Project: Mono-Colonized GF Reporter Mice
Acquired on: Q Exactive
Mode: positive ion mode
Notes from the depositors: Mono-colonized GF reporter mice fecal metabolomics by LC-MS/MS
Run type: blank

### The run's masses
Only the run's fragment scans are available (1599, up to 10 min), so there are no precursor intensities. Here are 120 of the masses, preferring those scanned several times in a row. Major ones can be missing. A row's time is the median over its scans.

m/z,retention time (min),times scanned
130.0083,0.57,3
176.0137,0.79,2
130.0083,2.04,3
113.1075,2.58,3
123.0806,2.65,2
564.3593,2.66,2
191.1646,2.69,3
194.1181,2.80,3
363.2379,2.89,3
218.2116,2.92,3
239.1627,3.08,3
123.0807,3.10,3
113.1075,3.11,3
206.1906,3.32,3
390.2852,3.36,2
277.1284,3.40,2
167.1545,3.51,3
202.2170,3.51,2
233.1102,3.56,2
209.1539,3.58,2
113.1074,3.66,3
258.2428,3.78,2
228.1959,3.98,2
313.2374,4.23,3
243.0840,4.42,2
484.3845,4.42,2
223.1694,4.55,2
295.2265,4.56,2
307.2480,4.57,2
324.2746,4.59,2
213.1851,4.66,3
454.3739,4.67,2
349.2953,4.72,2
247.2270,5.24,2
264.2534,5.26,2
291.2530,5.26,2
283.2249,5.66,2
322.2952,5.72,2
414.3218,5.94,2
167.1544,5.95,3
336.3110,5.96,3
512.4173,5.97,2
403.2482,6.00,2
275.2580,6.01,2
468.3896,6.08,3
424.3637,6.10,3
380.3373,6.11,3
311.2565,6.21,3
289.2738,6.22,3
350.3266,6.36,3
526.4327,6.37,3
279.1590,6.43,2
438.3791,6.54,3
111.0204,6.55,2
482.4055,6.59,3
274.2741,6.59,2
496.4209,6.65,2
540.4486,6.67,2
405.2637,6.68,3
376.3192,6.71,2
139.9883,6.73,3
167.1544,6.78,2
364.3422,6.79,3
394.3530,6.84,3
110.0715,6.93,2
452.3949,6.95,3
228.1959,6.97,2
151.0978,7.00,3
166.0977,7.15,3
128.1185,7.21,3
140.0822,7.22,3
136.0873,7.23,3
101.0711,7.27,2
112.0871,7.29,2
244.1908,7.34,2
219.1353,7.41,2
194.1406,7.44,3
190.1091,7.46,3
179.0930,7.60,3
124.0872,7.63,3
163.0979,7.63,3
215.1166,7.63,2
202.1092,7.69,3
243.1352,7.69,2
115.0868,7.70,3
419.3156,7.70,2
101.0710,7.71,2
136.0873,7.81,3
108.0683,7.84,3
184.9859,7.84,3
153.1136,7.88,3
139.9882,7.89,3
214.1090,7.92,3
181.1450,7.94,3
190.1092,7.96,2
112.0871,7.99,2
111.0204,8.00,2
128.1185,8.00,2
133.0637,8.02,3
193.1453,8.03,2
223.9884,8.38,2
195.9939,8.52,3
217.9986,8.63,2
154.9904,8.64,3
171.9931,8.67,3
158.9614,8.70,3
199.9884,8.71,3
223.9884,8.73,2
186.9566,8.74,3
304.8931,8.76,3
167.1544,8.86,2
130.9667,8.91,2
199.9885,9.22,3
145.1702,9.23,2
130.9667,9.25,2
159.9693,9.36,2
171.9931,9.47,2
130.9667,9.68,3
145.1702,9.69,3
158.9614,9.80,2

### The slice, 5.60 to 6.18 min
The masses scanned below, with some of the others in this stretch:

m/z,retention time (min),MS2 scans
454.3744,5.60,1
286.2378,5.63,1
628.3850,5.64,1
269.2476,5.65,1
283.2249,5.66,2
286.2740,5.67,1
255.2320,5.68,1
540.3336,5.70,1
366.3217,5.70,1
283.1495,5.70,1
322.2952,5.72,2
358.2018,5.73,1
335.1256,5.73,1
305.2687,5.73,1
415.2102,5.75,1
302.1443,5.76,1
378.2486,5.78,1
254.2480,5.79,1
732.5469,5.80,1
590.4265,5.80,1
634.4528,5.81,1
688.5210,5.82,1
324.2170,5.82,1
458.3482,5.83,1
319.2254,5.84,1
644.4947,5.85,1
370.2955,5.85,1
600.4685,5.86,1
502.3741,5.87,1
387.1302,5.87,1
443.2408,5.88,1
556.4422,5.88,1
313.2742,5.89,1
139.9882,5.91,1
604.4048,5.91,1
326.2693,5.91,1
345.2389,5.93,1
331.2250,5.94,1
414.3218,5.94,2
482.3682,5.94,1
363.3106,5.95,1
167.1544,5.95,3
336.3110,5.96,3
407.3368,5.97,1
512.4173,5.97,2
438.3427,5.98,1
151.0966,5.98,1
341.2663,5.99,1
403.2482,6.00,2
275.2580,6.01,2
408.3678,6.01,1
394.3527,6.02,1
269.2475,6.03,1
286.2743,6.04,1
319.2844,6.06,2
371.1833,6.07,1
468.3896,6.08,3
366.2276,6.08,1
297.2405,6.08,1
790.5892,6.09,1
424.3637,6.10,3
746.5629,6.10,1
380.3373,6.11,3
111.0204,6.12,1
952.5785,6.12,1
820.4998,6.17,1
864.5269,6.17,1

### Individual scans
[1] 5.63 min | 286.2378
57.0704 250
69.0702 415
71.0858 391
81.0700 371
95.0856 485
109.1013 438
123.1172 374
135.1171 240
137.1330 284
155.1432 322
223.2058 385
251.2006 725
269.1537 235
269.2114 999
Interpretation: Ion formula C16H32NO3+; adduct and structure open.
Assigned peaks: 57.0704 C4H9+; 69.0702 C5H9+; 71.0858 C5H11+; 81.0700 C6H9+; 95.0856 C7H11+ loss of C9H21NO3; 109.1013 C8H13+ loss of C8H19NO3; 123.1172 C9H15+ loss of C7H17NO3; 135.1171 C10H15+; 137.1330 C10H17+ loss of C6H15NO3; 155.1432 C10H19O+ loss of C6H13NO2; 223.2058 C15H27O+ loss of CH5NO2; 251.2006 C16H27O2+ loss of H2O + NH3; 269.2114 C16H29O3+ loss of NH3

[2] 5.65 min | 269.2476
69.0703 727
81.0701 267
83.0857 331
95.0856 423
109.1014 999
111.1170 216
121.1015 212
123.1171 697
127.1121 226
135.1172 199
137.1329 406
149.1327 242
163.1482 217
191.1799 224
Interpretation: Ion formula C17H33O2+; adduct and structure open.
Assigned peaks: 69.0703 C5H9+; 81.0701 C6H9+ loss of C11H24O2; 83.0857 C6H11+ loss of C11H22O2; 95.0856 C7H11+ loss of C10H22O2; 109.1014 C8H13+ loss of C9H20O2; 111.1170 C8H15+ loss of C9H18O2; 121.1015 C9H13+; 123.1171 C9H15+ loss of C8H18O2; 127.1121 C8H15O+ loss of C9H18O; 135.1172 C10H15+; 137.1329 C10H17+ loss of C7H16O2; 191.1799 C14H23+

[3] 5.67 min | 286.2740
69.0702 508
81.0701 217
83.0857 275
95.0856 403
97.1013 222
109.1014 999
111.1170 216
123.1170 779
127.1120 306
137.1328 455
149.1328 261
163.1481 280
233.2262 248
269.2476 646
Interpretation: Ion C17H36NO2+, likely [M+NH4]+ of C17H32O2; structure open.
Assigned peaks: 69.0702 C5H9+; 81.0701 C6H9+; 83.0857 C6H11+; 95.0856 C7H11+; 97.1013 C7H13+ loss of C10H23NO2; 109.1014 C8H13+; 111.1170 C8H15+ loss of C9H21NO2; 123.1170 C9H15+; 127.1120 C8H15O+ loss of C9H21NO; 137.1328 C10H17+; 149.1328 C11H17+; 233.2262 C17H29+ loss of 2 H2O + NH3; 269.2476 C17H33O2+ loss of NH3

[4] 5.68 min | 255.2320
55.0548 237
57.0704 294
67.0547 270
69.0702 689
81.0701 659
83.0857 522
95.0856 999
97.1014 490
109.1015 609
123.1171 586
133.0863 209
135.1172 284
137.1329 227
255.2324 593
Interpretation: Ion formula C16H31O2+; adduct and structure open.
Assigned peaks: 55.0548 C4H7+; 57.0704 C4H9+ loss of C12H22O2; 67.0547 C5H7+ loss of C11H24O2; 69.0702 C5H9+ loss of C11H22O2; 81.0701 C6H9+ loss of C10H22O2; 83.0857 C6H11+ loss of C10H20O2; 95.0856 C7H11+ loss of C9H20O2; 97.1014 C7H13+ loss of C9H18O2; 109.1015 C8H13+ loss of C8H18O2; 123.1171 C9H15+ loss of C7H16O2; 135.1172 C10H15+; 137.1329 C10H17+ loss of C6H14O2; 255.2324 precursor

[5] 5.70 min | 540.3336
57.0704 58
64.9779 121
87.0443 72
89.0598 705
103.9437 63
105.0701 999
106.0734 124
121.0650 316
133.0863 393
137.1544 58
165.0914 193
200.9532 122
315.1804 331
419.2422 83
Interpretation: Low-mass fragments fit 165.0914 C10H13O2+, 133.0863 C6H13O3+, 121.0650 C8H9O+, 105.0701 C8H9+, 89.0598 C4H9O2+, 87.0443 C4H7O2+, 57.0704 C4H9+. No confident formula. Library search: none.

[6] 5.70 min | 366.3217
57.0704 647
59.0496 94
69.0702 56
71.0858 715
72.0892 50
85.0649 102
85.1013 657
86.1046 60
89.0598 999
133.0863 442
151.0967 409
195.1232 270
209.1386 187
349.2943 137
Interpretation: Ion C19H44NO5+, likely [M+NH4]+ of C19H40O5; structure open. Likely class: Organooxygen compounds.
Assigned peaks: 57.0704 C4H9+; 59.0496 C3H7O+; 69.0702 C5H9+; 71.0858 C5H11+; 85.0649 C5H9O+; 85.1013 C6H13+; 151.0967 C6H15O4+; 195.1232 C8H19O5+ loss of C11H25N; 209.1386 C9H21O5+ loss of C10H23N

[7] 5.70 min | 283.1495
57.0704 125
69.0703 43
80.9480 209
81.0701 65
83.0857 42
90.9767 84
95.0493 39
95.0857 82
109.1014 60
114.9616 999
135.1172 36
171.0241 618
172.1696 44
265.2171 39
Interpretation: Ion C12H28O3PS+, likely [M+H]+ of C12H27O3PS; structure open.
Assigned peaks: 57.0704 C4H9+; 69.0703 C5H9+; 81.0701 C6H9+; 83.0857 C6H11+; 95.0857 C7H11+; 109.1014 C8H13+; 114.9616 H4O3PS+ loss of C12H24; 171.0241 C4H12O3PS+ loss of C8H16

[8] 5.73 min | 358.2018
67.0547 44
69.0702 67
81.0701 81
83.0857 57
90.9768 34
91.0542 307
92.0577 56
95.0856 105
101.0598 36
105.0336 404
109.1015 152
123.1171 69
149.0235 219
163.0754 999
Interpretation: Ion formula probably C21H28NO4+.
Assigned peaks: 67.0547 C5H7+; 69.0702 C5H9+; 81.0701 C6H9+; 83.0857 C6H11+; 91.0542 C7H7+; 95.0856 C7H11+; 105.0336 C7H5O+; 109.1015 C8H13+; 123.1171 C9H15+; 149.0235 C8H5O3+; 163.0754 C10H11O2+ loss of C11H17NO2

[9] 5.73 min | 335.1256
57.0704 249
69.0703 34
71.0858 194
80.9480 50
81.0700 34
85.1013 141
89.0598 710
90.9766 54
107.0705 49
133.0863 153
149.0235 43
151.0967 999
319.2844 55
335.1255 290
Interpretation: Ion formula C19H20NaO4+; adduct and structure open. This ion alone may not settle the call.
Assigned peaks: 57.0704 C4H9+; 71.0858 C5H11+; 85.1013 C6H13+; 107.0705 C4H11O3+; 149.0235 C8H5O3+ loss of C11H15NaO; 335.1255 precursor

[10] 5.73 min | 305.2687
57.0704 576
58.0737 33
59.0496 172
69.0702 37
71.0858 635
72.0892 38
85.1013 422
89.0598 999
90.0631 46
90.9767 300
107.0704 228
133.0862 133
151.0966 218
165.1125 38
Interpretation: Tentatively 2-[2-(2-undecoxyethoxy)ethoxy]ethanol, CCCCCCCCCCCOCCOCCOCCO or a related isomer (C17H36O4, [M+H]+). Likely class: Organooxygen compounds.
Assigned peaks: 57.0704 C4H9+; 59.0496 C3H7O+; 71.0858 C5H11+; 85.1013 C6H13+; 107.0704 C4H11O3+ loss of C13H26O; 151.0966 C6H15O4+ loss of C11H22

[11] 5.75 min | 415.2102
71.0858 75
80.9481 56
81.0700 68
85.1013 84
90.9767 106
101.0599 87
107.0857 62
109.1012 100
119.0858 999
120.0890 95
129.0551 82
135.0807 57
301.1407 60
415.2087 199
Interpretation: Low-mass fragments fit 135.0807 C9H11O+, 129.0551 C6H9O3+, 119.0858 C9H11+, 109.1012 C8H13+, 107.0857 C8H11+, 101.0599 C5H9O2+, 85.1013 C6H13+, 81.0700 C6H9+, 71.0858 C5H11+. No confident formula. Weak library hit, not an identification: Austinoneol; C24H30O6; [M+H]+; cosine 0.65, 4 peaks.

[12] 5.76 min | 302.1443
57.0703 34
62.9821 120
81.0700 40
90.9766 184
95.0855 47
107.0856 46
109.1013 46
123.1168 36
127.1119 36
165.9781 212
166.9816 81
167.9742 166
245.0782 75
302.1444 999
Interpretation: Low-mass fragments fit 95.0855 C7H11+, 81.0700 C6H9+, 57.0703 C4H9+. No confident formula. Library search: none.

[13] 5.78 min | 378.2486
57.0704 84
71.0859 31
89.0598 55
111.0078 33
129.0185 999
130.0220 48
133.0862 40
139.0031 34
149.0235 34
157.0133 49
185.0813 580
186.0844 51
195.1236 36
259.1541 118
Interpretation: [M+NH4]+ of C18H32O7, probably Tributyl citrate, CCCCOC(=O)CC(O)(CC(=O)OCCCC)C(=O)OCCCC. Likely class: Carboxylic acids and derivatives.
Chance of each structure for C18H32O7 [M+NH4]+: Tributyl citrate, CCCCOC(=O)CC(O)(CC(=O)OCCCC)C(=O)OCCCC, p=0.70; tris(2-methylpropyl) 2-hydroxypropane-1,2,3-tricarboxylate, CC(C)COC(=O)CC(O)(CC(=O)OCC(C)C)C(=O)OCC(C)C, p=0.05; dibutyl 2-(1-butylperoxyethenyl)-2-hydroxybutanedioate, C=C(OOCCCC)C(O)(CC(=O)OCCCC)C(=O)OCCCC, p=0.03; something else, p=0.22
Assigned peaks: 57.0704 C4H9+ (*CCCC); 89.0598 C4H9O2+; 129.0185 C5H5O4+; 133.0862 C6H13O3+; 157.0133 C6H5O5+; 185.0813 C9H13O4+; 259.1541 C13H23O5+ loss of C5H13NO2

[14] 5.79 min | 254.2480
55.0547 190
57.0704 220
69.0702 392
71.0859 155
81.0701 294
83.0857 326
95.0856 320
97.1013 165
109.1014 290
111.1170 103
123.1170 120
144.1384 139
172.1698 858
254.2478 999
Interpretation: Ion formula C16H32NO+; adduct and structure open.
Assigned peaks: 55.0547 C4H7+ loss of C12H25NO; 57.0704 C4H9+ loss of C12H23NO; 69.0702 C5H9+ loss of C11H23NO; 71.0859 C5H11+ loss of C11H21NO; 81.0701 C6H9+ loss of C10H23NO; 83.0857 C6H11+ loss of C10H21NO; 95.0856 C7H11+ loss of C9H21NO; 97.1013 C7H13+ loss of C9H19NO; 109.1014 C8H13+ loss of C8H19NO; 111.1170 C8H15+ loss of C8H17NO; 123.1170 C9H15+ loss of C7H17NO; 144.1384 C8H18NO+ loss of C8H14; 172.1698 C10H22NO+ loss of C6H10; 254.2478 precursor

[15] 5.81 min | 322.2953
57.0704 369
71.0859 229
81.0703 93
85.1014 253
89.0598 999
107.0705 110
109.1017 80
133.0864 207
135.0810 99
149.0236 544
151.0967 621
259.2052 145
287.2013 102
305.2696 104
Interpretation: Elutes with scan 10, and together they fit one molecule, C17H36O4, as [M+H]+ there and [M+NH4]+ here. The ion is then C17H40NO4+.
Assigned peaks: 57.0704 C4H9+; 71.0859 C5H11+; 81.0703 C6H9+; 85.1014 C6H13+; 107.0705 C4H11O3+; 109.1017 C8H13+; 151.0967 C6H15O4+ loss of C11H25N; 305.2696 C17H37O4+ loss of NH3

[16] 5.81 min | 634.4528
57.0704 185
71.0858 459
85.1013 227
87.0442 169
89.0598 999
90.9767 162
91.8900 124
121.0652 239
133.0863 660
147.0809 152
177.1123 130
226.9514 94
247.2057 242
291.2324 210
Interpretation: Formula C33H60O10, ion [M+NH4]+. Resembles Nonoxynol-9 (CCCCCCCCCc1ccc(OCCOCCOCCOCCOCCOCCOCCOCCOCCO)cc1) but not peak for peak; possibly an isomer.
Assigned peaks: 57.0704 C4H9+; 71.0858 C5H11+; 85.1013 C6H13+; 87.0442 C4H7O2+; 89.0598 C4H9O2+; 121.0652 C8H9O+; 133.0863 C6H13O3+; 147.0809 C10H11O+; 177.1123 C8H17O4+; 247.2057 C17H27O+; 291.2324 C19H31O2+

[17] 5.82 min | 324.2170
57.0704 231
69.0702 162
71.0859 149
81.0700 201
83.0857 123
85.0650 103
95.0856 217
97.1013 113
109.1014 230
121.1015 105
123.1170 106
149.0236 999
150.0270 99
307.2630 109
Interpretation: Ion C18H30NO4+, likely [M+NH4]+ of C18H26O4; structure open.
Assigned peaks: 57.0704 C4H9+; 69.0702 C5H9+; 71.0859 C5H11+; 81.0700 C6H9+; 83.0857 C6H11+; 85.0650 C5H9O+; 95.0856 C7H11+; 97.1013 C7H13+; 109.1014 C8H13+; 121.1015 C9H13+; 123.1170 C9H15+; 149.0236 C8H5O3+

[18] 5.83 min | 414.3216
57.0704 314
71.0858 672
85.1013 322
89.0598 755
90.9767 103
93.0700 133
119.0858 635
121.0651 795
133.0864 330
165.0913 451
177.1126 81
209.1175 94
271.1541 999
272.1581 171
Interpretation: Ion formula C23H44NO5+; adduct and structure open.
Assigned peaks: 57.0704 C4H9+; 71.0858 C5H11+; 85.1013 C6H13+; 93.0700 C7H9+; 119.0858 C9H11+; 121.0651 C8H9O+; 165.0913 C10H13O2+; 209.1175 C12H17O3+; 271.1541 C14H23O5+ loss of C9H21N

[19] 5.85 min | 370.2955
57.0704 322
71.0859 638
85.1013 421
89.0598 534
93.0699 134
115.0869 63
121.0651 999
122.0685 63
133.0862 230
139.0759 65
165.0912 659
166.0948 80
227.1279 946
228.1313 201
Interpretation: Ion C21H40NO4+, likely [M+NH4]+ of C21H36O4; structure open.
Assigned peaks: 57.0704 C4H9+; 71.0859 C5H11+; 85.1013 C6H13+; 93.0699 C7H9+; 121.0651 C8H9O+; 139.0759 C8H11O2+; 165.0912 C10H13O2+; 227.1279 C12H19O4+ loss of C9H21N

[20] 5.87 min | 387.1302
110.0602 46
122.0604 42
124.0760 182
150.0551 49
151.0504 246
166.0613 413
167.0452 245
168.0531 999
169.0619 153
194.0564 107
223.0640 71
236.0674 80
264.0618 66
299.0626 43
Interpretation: Tentatively COc1ccc(N=NC(C(C)=O)C(=O)Nc2ccccc2OC)c([N+](=O)[O-])c1 or a related isomer (C18H18N4O6, [M+H]+).
Chance of each structure for C18H18N4O6 [M+H]+: COc1ccc(N=NC(C(C)=O)C(=O)Nc2ccccc2OC)c([N+](=O)[O-])c1, p=0.33; COc1cc([N+](=O)[O-])ccc1N=NC(C(C)=O)C(=O)Nc1ccccc1OC, p=0.23; something else, p=0.44
Assigned peaks: 110.0602 C6H8NO+; 122.0604 C7H8NO+; 124.0760 C7H10NO+; 150.0551 C8H8NO2+; 151.0504 C7H7N2O2+; 166.0613 C7H8N3O2+; 167.0452 C7H7N2O3+; 168.0531 C7H8N2O3+•; 169.0619 C7H9N2O3+; 194.0564 C8H8N3O3+ loss of C10H11NO3; 236.0674 C10H10N3O4+ loss of C8H9NO2; 264.0618 C11H10N3O5+ loss of C7H9NO

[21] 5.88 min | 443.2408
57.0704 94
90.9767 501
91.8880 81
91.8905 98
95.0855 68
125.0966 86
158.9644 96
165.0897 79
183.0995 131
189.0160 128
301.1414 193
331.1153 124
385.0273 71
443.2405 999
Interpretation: Ion C24H36NaO6+, likely [M+Na]+ of C24H36O6; structure open.
Assigned peaks: 57.0704 C4H9+; 95.0855 C7H11+; 125.0966 C8H13O+; 165.0897 C8H14NaO2+; 183.0995 C8H16NaO3+; 189.0160 C8H6NaO4+; 301.1414 C16H22NaO4+ loss of C8H14O2; 331.1153 C16H20NaO6+ loss of C8H16; 443.2405 precursor

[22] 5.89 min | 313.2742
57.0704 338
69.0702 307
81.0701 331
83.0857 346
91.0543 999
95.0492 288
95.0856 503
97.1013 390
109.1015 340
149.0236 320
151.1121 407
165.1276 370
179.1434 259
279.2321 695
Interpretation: Ion C19H37O3+, likely [M+H]+ of C19H36O3; structure open.
Assigned peaks: 57.0704 C4H9+; 69.0702 C5H9+; 81.0701 C6H9+; 83.0857 C6H11+; 91.0543 C7H7+; 95.0492 C6H7O+; 95.0856 C7H11+; 97.1013 C7H13+; 109.1015 C8H13+; 151.1121 C10H15O+; 165.1276 C11H17O+; 279.2321 C18H31O2+

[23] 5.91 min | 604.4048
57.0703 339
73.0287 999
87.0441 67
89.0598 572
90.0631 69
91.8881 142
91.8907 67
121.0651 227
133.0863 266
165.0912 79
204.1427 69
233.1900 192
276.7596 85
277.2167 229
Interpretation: Ion C31H58NO10+, likely [M+NH4]+ of C31H54O10; structure open.
Chance of each structure for C31H54O10 [M+NH4]+: CC(C)(C)CC(C)(C)c1ccc(OCCOCCOCCOCCOCCOCCOCCOCCOC=O)cc1 (in silico), p=0.17; something else, p=0.83
Assigned peaks: 57.0703 C4H9+; 73.0287 C3H5O2+; 87.0441 C4H7O2+; 89.0598 C4H9O2+; 121.0651 C8H9O+; 133.0863 C6H13O3+; 165.0912 C10H13O2+; 233.1900 C16H25O+; 277.2167 C18H29O2+

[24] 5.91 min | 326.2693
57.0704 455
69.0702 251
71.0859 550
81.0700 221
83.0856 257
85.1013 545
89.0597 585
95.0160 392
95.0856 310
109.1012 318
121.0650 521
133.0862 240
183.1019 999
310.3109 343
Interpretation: Ion C19H36NO3+, likely [M+NH4]+ of C19H32O3; structure open.
Assigned peaks: 57.0704 C4H9+; 69.0702 C5H9+; 71.0859 C5H11+; 81.0700 C6H9+; 83.0856 C6H11+; 85.1013 C6H13+; 95.0856 C7H11+; 109.1012 C8H13+; 121.0650 C8H9O+; 183.1019 C10H15O3+ loss of C9H21N

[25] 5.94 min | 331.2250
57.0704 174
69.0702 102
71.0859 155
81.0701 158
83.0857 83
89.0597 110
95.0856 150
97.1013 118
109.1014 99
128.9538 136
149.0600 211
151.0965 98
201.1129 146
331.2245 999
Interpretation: Elutes with scan 24, and together they fit one molecule, C19H32O3, as [M+NH4]+ there and [M+Na]+ here. From this scan alone: Low-mass fragments fit 109.1014 C8H13+, 97.1013 C7H13+, 95.0856 C7H11+, 89.0597 C4H9O2+, 83.0857 C6H11+, 81.0701 C6H9+, 71.0859 C5H11+, 69.0702 C5H9+, 57.0704 C4H9+. Candidate ion formulas, none certain: C19H32NaO3+ 0.12. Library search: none.

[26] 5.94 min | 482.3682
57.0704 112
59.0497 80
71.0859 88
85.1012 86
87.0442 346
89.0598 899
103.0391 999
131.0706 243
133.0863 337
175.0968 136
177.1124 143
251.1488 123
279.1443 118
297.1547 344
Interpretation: Ion C24H52NO8+, likely [M+NH4]+ of C24H48O8; structure open.
Assigned peaks: 57.0704 C4H9+; 59.0497 C3H7O+; 71.0859 C5H11+; 85.1012 C6H13+; 87.0442 C4H7O2+; 89.0598 C4H9O2+; 103.0391 C4H7O3+; 131.0706 C6H11O3+; 133.0863 C6H13O3+; 175.0968 C8H15O4+; 177.1124 C8H17O4+; 251.1488 C11H23O6+; 297.1547 C12H25O8+ loss of C12H27N

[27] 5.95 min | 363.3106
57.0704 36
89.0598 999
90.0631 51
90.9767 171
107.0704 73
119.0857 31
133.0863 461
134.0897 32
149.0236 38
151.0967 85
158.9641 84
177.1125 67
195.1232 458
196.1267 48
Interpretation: Ion C20H43O5+, likely [M+H]+ of C20H42O5; structure open. Likely class: Organooxygen compounds.
Assigned peaks: 107.0704 C4H11O3+; 151.0967 C6H15O4+; 195.1232 C8H19O5+ loss of C12H24

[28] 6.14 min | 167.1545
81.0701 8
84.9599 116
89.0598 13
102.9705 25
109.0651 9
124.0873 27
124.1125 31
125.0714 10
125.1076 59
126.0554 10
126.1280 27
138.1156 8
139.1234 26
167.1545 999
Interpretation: Ion formula probably C10H19N2+. This spectrum alone may not be enough to confirm it.

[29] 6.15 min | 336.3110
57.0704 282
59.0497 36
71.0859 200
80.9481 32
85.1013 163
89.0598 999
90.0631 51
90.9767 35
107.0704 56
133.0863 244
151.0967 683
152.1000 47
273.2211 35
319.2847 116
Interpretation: [M+NH4]+ of C18H38O4; probably Triethylene Glycol Monododecyl Ether, CCCCCCCCCCCCOCCOCCOCCO or a near isomer. Likely class: Organooxygen compounds.
Assigned peaks: 57.0704 C4H9+; 71.0859 C5H11+; 85.1013 C6H13+; 107.0704 C4H11O3+; 151.0967 C6H15O4+ loss of C12H27N; 319.2847 C18H39O4+ loss of NH3

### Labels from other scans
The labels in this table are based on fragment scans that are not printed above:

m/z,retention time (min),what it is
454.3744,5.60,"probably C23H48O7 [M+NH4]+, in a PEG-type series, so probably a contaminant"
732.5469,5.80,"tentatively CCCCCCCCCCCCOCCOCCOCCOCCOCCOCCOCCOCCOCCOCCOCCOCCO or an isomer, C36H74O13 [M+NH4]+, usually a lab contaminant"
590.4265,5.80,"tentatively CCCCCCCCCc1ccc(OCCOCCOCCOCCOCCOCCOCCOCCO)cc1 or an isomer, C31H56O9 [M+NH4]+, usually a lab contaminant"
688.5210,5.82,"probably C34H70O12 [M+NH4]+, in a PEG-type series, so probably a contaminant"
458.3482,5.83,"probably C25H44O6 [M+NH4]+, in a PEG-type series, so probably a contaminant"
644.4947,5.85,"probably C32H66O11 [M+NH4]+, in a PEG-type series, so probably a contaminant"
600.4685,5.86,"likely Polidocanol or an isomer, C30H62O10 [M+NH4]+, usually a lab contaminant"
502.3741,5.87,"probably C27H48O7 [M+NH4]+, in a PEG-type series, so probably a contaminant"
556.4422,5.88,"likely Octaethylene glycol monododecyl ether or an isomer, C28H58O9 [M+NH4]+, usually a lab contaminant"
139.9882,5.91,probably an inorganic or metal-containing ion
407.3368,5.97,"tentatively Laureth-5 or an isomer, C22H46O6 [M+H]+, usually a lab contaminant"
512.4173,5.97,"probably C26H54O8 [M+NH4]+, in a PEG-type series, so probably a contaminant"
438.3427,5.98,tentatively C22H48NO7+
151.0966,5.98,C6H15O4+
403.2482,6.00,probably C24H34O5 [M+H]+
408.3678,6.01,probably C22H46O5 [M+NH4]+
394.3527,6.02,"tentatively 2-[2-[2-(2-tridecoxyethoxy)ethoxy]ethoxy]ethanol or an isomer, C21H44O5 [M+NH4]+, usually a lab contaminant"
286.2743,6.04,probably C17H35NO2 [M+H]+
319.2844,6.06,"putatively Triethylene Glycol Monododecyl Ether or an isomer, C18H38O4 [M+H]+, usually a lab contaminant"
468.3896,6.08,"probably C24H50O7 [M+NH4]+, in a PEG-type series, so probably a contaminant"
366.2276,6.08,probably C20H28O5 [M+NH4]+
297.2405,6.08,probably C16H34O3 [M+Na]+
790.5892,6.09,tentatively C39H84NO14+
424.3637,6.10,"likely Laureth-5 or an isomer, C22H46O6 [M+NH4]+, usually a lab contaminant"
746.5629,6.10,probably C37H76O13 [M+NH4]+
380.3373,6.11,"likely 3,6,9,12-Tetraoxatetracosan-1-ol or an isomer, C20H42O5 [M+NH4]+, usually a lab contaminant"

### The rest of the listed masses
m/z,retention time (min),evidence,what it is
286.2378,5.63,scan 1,C16H32NO3+
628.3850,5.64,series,"probably an ethoxylated polymer, one of a series with steps of C2H4O"
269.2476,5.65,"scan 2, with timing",probably [M+H]+ of the molecule that gives 286.2740 (C17H32O2)
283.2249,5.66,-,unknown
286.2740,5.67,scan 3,probably C17H32O2 [M+NH4]+
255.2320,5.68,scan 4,C16H31O2+
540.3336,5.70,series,"probably an ethoxylated polymer, one of a series with steps of C2H4O"
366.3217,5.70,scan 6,"probably C19H40O5 [M+NH4]+, in a PEG-type series, so probably a contaminant"
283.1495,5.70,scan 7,probably C12H27O3PS [M+H]+
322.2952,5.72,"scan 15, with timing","probably [M+NH4]+ of the molecule that gives 305.2687 (tentatively 2-[2-(2-undecoxyethoxy)ethoxy]ethanol or an isomer), usually a lab contaminant"
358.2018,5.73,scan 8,tentatively C21H28NO4+
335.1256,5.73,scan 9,probably C19H20NaO4+
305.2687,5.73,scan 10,"tentatively 2-[2-(2-undecoxyethoxy)ethoxy]ethanol or an isomer, C17H36O4 [M+H]+, usually a lab contaminant"
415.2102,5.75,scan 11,unknown
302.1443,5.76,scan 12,unknown
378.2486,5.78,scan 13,"likely Tributyl citrate, C18H32O7 [M+NH4]+, usually a lab contaminant"
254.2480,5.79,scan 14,C16H32NO+
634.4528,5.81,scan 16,"tentatively Nonoxynol-9 or an isomer, C33H60O10 [M+NH4]+, usually a lab contaminant"
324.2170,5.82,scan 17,probably C18H26O4 [M+NH4]+
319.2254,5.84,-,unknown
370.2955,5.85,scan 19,"probably C21H36O4 [M+NH4]+, in a PEG-type series, so probably a contaminant"
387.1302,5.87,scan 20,"tentatively COc1ccc(N=NC(C(C)=O)C(=O)Nc2ccccc2OC)c([N+](=O)[O-])c1 or an isomer, C18H18N4O6 [M+H]+, usually a lab contaminant"
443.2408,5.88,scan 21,probably C24H36O6 [M+Na]+
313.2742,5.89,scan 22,probably C19H36O3 [M+H]+
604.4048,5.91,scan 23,probably C31H54O10 [M+NH4]+
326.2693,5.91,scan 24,"probably C19H32O3 [M+NH4]+, in a PEG-type series, so probably a contaminant"
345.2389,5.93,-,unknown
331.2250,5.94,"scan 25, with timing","probably [M+Na]+ of the molecule that gives 326.2693 (C19H32O3), in a PEG-type series, so probably a contaminant"
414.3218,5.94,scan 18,"C23H44NO5+, in a PEG-type series, so probably a contaminant"
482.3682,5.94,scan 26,probably C24H48O8 [M+NH4]+
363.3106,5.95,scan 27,probably C20H42O5 [M+H]+
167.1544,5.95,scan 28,tentatively C10H19N2+
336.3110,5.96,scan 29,"likely Triethylene Glycol Monododecyl Ether or an isomer, C18H38O4 [M+NH4]+, usually a lab contaminant"
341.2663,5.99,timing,"probably [M+Na]+ of the molecule that gives 336.3110 (likely Triethylene Glycol Monododecyl Ether or an isomer), usually a lab contaminant"
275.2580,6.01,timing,probably [M+H]+ of the molecule that gives 297.2405 (C16H34O3)
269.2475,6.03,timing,probably [M+H-NH3]+ of the molecule that gives 286.2743 (C17H35NO2)
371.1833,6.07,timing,probably [M+Na]+ of the molecule that gives 366.2276 (C20H28O5)
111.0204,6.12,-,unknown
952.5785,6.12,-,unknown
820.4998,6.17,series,"probably an ethoxylated polymer, one of a series with steps of C2H4O"
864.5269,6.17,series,"probably an ethoxylated polymer, one of a series with steps of C2H4O"

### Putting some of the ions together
- At 5.67 min, 2 masses probably come from one molecule, C17H32O2: 286.2740 [M+NH4]+ and 269.2476 [M+H]+.
- At 5.73 min, 2 masses probably come from one molecule, tentatively 2-[2-(2-undecoxyethoxy)ethoxy]ethanol or an isomer (C17H36O4), usually a lab contaminant: 305.2687 [M+H]+ and 322.2952 [M+NH4]+.
- At 5.91 min, 2 masses probably come from one molecule, C19H32O3, in a PEG-type series, so probably a contaminant: 326.2693 [M+NH4]+ and 331.2250 [M+Na]+.
- At 5.96 min, 2 masses probably come from one molecule, likely Triethylene Glycol Monododecyl Ether or an isomer (C18H38O4), usually a lab contaminant: 336.3110 [M+NH4]+ and 341.2663 [M+Na]+.
- At 6.04 min, 2 masses probably come from one molecule, C17H35NO2: 286.2743 [M+H]+ and 269.2475 [M+H-NH3]+.
- At 6.08 min, 2 masses probably come from one molecule, C20H28O5: 366.2276 [M+NH4]+ and 371.1833 [M+Na]+.
- At 6.08 min, 2 masses probably come from one molecule, C16H34O3: 297.2405 [M+Na]+ and 275.2580 [M+H]+.